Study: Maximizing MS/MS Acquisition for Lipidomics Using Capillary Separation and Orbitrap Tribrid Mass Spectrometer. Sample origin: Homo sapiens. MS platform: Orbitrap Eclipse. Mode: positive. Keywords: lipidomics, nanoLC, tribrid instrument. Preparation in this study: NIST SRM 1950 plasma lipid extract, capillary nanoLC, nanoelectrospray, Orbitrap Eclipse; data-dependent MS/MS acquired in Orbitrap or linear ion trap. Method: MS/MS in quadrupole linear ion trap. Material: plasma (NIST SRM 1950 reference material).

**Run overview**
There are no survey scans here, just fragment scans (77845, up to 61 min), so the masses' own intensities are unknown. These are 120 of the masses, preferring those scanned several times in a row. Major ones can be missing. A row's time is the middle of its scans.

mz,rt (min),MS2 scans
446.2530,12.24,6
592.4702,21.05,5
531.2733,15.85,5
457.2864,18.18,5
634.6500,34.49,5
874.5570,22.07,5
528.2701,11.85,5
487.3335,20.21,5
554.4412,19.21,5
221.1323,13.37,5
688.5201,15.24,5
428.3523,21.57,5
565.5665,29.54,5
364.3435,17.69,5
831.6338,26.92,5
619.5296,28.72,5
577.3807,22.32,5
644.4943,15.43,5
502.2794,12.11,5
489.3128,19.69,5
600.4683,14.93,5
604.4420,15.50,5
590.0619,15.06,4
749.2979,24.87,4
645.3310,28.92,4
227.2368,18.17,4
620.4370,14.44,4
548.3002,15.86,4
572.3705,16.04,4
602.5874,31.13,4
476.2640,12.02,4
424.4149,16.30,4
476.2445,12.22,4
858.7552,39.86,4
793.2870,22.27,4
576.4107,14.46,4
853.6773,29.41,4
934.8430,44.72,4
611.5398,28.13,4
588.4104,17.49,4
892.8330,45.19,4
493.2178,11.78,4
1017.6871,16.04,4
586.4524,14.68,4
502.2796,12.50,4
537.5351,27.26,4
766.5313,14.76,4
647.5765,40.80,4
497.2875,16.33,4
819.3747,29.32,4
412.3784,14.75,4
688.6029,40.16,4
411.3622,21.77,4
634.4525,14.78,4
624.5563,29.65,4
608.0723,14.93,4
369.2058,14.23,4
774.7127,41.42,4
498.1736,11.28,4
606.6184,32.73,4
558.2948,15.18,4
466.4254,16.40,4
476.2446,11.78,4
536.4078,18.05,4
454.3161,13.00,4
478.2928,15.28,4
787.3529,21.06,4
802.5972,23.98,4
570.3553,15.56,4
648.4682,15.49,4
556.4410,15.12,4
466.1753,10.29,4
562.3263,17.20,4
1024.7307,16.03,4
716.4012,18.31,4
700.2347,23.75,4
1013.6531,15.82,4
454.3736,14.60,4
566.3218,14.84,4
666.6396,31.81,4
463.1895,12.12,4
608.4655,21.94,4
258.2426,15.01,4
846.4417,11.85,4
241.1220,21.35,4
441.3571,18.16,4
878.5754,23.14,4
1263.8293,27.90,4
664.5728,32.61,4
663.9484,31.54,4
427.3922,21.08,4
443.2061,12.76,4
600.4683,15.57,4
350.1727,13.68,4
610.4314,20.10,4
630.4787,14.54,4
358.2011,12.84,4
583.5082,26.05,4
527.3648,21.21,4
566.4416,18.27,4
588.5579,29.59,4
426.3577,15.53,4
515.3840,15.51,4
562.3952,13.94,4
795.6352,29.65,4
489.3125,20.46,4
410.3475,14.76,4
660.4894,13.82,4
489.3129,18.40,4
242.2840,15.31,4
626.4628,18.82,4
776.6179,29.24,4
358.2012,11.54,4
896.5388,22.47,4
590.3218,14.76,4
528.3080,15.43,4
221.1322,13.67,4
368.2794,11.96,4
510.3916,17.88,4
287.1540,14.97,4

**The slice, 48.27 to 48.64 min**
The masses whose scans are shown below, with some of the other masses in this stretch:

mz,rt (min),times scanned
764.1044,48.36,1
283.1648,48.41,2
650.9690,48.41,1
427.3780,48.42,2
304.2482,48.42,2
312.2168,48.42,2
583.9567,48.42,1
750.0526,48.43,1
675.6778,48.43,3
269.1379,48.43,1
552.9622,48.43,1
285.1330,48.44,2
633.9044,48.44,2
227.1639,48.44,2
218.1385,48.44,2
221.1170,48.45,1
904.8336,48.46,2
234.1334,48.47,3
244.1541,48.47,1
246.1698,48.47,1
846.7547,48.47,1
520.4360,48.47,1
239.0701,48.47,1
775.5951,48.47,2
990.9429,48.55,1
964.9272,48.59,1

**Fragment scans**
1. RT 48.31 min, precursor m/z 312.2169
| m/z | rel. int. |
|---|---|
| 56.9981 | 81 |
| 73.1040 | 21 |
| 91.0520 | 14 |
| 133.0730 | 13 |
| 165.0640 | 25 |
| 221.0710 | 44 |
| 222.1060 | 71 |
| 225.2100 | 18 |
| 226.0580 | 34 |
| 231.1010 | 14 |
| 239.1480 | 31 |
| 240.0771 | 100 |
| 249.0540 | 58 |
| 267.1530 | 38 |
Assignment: Best ion formula, uncertain: C17H30NO4+. Some main peaks are unassigned, so the spectrum may be mixed.

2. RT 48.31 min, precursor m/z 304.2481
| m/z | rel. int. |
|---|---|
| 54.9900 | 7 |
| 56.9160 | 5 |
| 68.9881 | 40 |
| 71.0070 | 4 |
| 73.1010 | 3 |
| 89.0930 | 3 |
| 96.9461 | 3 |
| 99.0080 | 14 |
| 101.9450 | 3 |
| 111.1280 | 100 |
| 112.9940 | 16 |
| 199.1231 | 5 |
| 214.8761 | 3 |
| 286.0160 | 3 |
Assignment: Best ion formula, uncertain: C16H34NO4+. This scan alone may not settle the call. Some main peaks are unassigned, so the spectrum may be mixed.

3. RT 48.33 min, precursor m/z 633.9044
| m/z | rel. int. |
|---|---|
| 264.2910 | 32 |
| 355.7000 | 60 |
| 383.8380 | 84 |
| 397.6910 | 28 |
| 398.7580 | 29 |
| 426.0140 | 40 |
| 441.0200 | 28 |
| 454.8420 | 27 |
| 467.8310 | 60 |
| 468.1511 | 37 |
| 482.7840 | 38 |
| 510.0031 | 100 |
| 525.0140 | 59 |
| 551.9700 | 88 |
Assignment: Reads as inorganic or metal-containing ion. Estimated probability 0.65.

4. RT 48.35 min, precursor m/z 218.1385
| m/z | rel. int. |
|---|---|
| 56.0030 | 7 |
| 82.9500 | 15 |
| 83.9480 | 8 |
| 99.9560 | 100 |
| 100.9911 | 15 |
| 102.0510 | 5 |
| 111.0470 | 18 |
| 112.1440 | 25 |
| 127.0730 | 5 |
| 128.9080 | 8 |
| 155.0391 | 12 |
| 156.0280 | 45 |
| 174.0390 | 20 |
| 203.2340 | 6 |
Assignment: Best ion formula, uncertain: C10H20NO4+. Some main peaks are unassigned, so the spectrum may be mixed.

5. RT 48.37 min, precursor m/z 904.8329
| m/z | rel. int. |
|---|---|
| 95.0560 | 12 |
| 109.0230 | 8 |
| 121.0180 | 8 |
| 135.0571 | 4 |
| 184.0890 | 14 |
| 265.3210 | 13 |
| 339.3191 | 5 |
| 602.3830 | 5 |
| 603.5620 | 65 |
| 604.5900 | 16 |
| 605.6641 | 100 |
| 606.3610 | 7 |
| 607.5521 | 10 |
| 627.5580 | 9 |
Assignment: Best ion formula, uncertain: C57H110NO6+.

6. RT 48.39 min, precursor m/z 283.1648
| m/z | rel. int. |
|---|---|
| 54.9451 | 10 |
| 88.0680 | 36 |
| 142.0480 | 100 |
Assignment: Best ion formula, uncertain: C14H23N2O4+. This scan alone may not settle the call. Some main peaks are unassigned, so the spectrum may be mixed.

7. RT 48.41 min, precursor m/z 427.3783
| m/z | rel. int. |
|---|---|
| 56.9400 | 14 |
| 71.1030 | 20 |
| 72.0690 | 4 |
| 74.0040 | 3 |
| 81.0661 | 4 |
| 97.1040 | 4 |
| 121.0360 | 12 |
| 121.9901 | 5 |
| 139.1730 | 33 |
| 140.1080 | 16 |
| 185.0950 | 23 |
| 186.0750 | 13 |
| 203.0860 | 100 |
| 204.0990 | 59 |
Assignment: Best ion formula, uncertain: C26H51O4+. Some main peaks are unassigned, so the spectrum may be mixed.

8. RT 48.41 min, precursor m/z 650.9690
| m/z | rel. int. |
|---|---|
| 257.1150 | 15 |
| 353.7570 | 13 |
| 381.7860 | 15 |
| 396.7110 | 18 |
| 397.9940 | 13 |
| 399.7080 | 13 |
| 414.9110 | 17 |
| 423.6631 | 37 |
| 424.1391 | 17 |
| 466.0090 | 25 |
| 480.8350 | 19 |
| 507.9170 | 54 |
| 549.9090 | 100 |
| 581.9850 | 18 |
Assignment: Reads as inorganic or metal-containing ion. Estimated probability 0.65.

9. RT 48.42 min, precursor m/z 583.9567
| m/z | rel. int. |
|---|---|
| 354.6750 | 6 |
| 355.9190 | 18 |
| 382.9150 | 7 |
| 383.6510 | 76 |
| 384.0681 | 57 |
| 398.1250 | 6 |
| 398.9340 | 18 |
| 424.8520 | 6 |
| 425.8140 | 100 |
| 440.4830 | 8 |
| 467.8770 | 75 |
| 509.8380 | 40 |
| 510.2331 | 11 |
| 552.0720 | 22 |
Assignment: Reads as inorganic or metal-containing ion. Estimated probability 0.65.

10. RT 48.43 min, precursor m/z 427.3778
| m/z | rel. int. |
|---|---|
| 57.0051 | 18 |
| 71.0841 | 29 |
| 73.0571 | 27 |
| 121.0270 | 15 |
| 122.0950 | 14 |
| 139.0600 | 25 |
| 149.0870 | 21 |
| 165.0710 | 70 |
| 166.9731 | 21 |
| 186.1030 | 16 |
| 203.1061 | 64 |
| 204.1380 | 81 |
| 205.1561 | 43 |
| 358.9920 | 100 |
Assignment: Composition C26H51O4+; not identified further. This scan alone may not settle the call. Some main peaks are unassigned, so the spectrum may be mixed.

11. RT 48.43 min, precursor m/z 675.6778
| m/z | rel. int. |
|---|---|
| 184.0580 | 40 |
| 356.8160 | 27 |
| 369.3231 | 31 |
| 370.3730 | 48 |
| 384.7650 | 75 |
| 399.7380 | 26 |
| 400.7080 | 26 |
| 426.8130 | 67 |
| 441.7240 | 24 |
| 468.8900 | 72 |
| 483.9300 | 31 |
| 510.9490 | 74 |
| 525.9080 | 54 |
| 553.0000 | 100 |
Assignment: Reads as inorganic or metal-containing ion. Estimated probability 0.65.

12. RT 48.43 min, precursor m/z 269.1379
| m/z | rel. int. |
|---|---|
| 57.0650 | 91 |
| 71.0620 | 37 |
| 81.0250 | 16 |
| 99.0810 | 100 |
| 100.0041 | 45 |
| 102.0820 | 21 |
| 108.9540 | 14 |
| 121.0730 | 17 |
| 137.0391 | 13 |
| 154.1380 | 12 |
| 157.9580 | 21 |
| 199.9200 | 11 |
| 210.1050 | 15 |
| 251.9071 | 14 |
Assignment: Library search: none. No formula scored well.

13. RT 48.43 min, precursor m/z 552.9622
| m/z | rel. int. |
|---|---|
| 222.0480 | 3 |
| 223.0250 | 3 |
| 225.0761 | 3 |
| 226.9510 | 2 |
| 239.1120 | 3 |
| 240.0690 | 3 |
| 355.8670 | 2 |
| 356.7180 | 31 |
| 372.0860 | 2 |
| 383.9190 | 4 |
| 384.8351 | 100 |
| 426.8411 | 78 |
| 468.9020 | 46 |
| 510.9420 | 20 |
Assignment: Reads as inorganic or metal-containing ion. Estimated probability 0.65.

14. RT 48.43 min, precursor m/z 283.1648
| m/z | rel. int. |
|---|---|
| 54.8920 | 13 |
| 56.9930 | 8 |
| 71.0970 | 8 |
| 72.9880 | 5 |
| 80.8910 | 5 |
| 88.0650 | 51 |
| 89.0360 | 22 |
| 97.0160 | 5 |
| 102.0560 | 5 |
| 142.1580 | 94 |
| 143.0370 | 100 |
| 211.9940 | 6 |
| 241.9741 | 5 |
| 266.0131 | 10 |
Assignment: Best ion formula, uncertain: C14H23N2O4+. This scan alone may not settle the call. Estimated probability 0.71.
Peak assignments: 142.1580 C9H20N+ (loss of C5H3NO4); 143.0370 C9H5NO+•
Possible structures for C7H11NO2 [2M+H]+ (probability): 1-morpholin-4-ylprop-2-en-1-one, C=CC(=O)N1CCOCC1 24%; not listed 76%

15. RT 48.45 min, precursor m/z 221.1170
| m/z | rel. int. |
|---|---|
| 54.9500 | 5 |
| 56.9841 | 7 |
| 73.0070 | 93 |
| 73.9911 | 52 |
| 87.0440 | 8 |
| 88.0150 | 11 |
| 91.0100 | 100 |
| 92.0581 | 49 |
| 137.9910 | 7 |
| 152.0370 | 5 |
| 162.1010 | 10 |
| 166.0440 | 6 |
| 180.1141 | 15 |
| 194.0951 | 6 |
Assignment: Best ion formula, uncertain: C13H17O3+. Some main peaks are unassigned, so the spectrum may be mixed.

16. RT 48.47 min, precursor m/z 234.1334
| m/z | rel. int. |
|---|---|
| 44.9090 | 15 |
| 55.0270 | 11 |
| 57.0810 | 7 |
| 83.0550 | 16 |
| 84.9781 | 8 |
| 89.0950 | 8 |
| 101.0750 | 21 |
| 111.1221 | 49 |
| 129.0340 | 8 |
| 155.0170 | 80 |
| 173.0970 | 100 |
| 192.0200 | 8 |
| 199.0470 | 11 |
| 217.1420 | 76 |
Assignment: Best ion formula, uncertain: C10H20NO5+. This scan alone may not settle the call. Some main peaks are unassigned, so the spectrum may be mixed.

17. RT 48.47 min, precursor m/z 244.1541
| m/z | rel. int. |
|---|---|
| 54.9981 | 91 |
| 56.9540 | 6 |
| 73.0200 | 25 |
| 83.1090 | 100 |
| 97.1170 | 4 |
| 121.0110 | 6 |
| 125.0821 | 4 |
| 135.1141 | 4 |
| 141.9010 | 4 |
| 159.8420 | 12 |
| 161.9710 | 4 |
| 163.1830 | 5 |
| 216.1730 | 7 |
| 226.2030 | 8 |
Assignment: Composition C12H22NO4+; not identified further. This scan alone may not settle the call. Some main peaks are unassigned, so the spectrum may be mixed.

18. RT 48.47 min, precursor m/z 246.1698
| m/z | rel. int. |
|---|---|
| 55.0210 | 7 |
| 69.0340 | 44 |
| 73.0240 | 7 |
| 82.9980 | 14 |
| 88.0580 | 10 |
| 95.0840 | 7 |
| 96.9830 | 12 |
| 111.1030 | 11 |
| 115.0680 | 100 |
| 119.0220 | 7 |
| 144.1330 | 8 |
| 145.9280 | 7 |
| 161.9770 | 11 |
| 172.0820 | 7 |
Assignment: Best ion formula, uncertain: C12H24NO4+. Some main peaks are unassigned, so the spectrum may be mixed.

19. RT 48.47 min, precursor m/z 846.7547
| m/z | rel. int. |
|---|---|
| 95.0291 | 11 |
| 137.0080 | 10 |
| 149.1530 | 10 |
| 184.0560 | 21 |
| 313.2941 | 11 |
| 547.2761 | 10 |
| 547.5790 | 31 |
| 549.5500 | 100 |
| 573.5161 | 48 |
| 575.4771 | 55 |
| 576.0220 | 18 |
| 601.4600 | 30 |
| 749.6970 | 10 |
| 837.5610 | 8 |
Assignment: Best ion formula, uncertain: C53H100NO6+.

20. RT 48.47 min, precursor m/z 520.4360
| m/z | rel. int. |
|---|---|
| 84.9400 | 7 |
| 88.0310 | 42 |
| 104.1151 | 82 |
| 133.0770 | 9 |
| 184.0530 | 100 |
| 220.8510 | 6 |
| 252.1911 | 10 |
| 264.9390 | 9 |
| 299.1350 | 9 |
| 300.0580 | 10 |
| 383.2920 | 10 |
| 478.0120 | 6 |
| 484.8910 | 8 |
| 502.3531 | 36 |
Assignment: Best ion formula, uncertain: C32H58NO4+. This scan alone may not settle the call.

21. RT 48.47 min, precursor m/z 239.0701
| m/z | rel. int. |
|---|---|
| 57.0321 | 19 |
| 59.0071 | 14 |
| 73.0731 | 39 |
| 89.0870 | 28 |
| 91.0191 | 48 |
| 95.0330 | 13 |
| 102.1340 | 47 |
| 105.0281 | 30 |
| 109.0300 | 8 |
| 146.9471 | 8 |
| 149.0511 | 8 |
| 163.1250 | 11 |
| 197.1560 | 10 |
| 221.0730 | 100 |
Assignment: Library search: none. No formula scored well. Mass differences fit C6H12O6 to 59.0071.

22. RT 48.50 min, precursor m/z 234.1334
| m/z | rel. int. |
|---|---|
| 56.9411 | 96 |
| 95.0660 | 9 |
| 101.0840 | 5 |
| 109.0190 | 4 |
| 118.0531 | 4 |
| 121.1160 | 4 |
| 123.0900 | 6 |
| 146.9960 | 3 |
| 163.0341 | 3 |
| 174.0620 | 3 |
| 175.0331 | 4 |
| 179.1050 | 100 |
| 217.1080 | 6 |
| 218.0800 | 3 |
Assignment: Best ion formula, uncertain: C10H20NO5+. This scan alone may not settle the call. Some main peaks are unassigned, so the spectrum may be mixed.

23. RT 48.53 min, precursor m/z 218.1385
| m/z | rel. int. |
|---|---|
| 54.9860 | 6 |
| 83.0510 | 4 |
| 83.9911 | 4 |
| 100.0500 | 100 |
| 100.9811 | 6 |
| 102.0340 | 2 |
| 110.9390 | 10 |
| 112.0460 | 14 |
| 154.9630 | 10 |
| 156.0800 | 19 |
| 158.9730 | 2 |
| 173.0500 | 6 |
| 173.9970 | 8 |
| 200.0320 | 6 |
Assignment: Composition C10H20NO4+; not identified further. This scan alone may not settle the call. Some main peaks are unassigned, so the spectrum may be mixed.

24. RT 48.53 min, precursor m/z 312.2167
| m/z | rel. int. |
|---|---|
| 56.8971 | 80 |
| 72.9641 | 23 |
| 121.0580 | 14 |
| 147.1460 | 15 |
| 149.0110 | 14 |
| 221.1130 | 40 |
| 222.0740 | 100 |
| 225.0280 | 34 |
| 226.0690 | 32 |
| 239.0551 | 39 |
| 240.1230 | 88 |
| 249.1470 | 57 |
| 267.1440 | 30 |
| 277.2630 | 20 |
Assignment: Best ion formula, uncertain: C17H30NO4+. Some main peaks are unassigned, so the spectrum may be mixed.

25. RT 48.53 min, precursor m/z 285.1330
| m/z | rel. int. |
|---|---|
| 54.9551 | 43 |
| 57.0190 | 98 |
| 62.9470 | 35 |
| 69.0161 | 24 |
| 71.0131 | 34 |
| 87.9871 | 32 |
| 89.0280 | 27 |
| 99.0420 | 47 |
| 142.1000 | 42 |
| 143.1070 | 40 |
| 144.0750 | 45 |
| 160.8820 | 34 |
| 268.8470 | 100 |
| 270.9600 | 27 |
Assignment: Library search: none. No formula scored well.

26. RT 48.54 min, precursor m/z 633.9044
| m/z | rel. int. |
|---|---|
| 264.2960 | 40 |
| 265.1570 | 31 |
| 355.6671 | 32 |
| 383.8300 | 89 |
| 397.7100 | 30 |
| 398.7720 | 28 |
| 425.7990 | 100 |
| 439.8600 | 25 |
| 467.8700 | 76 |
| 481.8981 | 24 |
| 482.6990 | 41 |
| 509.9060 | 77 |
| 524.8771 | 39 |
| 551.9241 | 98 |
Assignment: Reads as inorganic or metal-containing ion. Estimated probability 0.65.

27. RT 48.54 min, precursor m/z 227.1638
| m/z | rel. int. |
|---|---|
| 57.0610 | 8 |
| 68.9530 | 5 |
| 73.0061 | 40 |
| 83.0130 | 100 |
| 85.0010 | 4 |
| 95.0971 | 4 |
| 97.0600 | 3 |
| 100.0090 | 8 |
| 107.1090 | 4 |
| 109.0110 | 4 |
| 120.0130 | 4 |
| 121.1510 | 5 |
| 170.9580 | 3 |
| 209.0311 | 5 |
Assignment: Best ion formula, uncertain: C13H23O3+. Estimated probability 0.54.
Peak assignments: 83.0130 C4H3O2+ (loss of C9H20O)

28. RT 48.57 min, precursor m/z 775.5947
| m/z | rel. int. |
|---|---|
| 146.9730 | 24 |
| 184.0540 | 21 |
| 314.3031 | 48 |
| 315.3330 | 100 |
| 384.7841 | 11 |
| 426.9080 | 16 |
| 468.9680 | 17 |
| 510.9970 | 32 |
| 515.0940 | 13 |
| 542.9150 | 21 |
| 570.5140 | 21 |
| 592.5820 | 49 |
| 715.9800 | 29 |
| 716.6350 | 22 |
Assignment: Best ion formula, uncertain: C42H84N2O8P+. This scan alone may not settle the call. Some main peaks are unassigned, so the spectrum may be mixed.

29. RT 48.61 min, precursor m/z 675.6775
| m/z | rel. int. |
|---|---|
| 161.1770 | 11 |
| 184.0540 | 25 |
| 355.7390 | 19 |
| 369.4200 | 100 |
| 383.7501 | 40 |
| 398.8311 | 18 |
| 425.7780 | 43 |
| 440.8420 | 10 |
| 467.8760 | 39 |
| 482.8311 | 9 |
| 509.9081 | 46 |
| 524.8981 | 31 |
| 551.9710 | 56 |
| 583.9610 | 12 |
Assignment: Reads as inorganic or metal-containing ion. Estimated probability 0.65.

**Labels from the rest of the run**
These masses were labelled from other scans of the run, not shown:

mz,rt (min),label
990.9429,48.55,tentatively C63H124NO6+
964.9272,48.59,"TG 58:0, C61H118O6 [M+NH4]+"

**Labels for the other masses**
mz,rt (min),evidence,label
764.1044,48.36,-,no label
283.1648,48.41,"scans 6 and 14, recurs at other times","tentatively C14H23N2O4+ (the spectrum may be mixed) (perhaps background, or a peak's tail)"
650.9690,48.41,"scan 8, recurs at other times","probably an inorganic or metal-containing ion (perhaps background, or a peak's tail)"
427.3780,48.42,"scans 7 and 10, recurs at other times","tentatively C26H51O4+ (the spectrum may be mixed) (perhaps background, or a peak's tail)"
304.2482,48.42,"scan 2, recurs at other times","tentatively C16H34NO4+ (the spectrum may be mixed) (perhaps background, or a peak's tail)"
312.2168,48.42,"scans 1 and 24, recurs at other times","tentatively C17H30NO4+ (the spectrum may be mixed) (perhaps background, or a peak's tail)"
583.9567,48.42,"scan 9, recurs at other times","probably an inorganic or metal-containing ion (perhaps background, or a peak's tail)"
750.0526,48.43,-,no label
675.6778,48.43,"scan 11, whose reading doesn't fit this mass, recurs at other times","no label (perhaps background, or a peak's tail)"
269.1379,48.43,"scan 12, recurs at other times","no label (perhaps background, or a peak's tail)"
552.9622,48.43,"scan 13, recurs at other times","probably an inorganic or metal-containing ion (perhaps background, or a peak's tail)"
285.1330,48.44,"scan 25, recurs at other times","no label (perhaps background, or a peak's tail)"
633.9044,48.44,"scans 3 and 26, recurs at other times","probably an inorganic or metal-containing ion (perhaps background, or a peak's tail)"
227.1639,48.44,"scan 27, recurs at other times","tentatively C13H23O3+ (perhaps background, or a peak's tail)"
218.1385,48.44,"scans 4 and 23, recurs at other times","tentatively C10H20NO4+ (the spectrum may be mixed) (perhaps background, or a peak's tail)"
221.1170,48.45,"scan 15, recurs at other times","tentatively C13H17O3+ (the spectrum may be mixed) (perhaps background, or a peak's tail)"
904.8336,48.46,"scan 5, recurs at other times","tentatively C57H110NO6+ (perhaps background, or a peak's tail)"
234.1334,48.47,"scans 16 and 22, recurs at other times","tentatively C10H20NO5+ (the spectrum may be mixed) (perhaps background, or a peak's tail)"
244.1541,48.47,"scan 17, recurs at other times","probably C12H22NO4+ (the spectrum may be mixed) (perhaps background, or a peak's tail)"
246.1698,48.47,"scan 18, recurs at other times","tentatively C12H24NO4+ (the spectrum may be mixed) (perhaps background, or a peak's tail)"
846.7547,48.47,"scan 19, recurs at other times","tentatively C53H100NO6+ (perhaps background, or a peak's tail)"
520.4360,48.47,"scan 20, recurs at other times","tentatively C32H58NO4+ (perhaps background, or a peak's tail)"
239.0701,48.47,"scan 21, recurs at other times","no label (perhaps background, or a peak's tail)"
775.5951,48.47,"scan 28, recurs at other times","tentatively C42H84N2O8P+ (the spectrum may be mixed) (perhaps background, or a peak's tail)"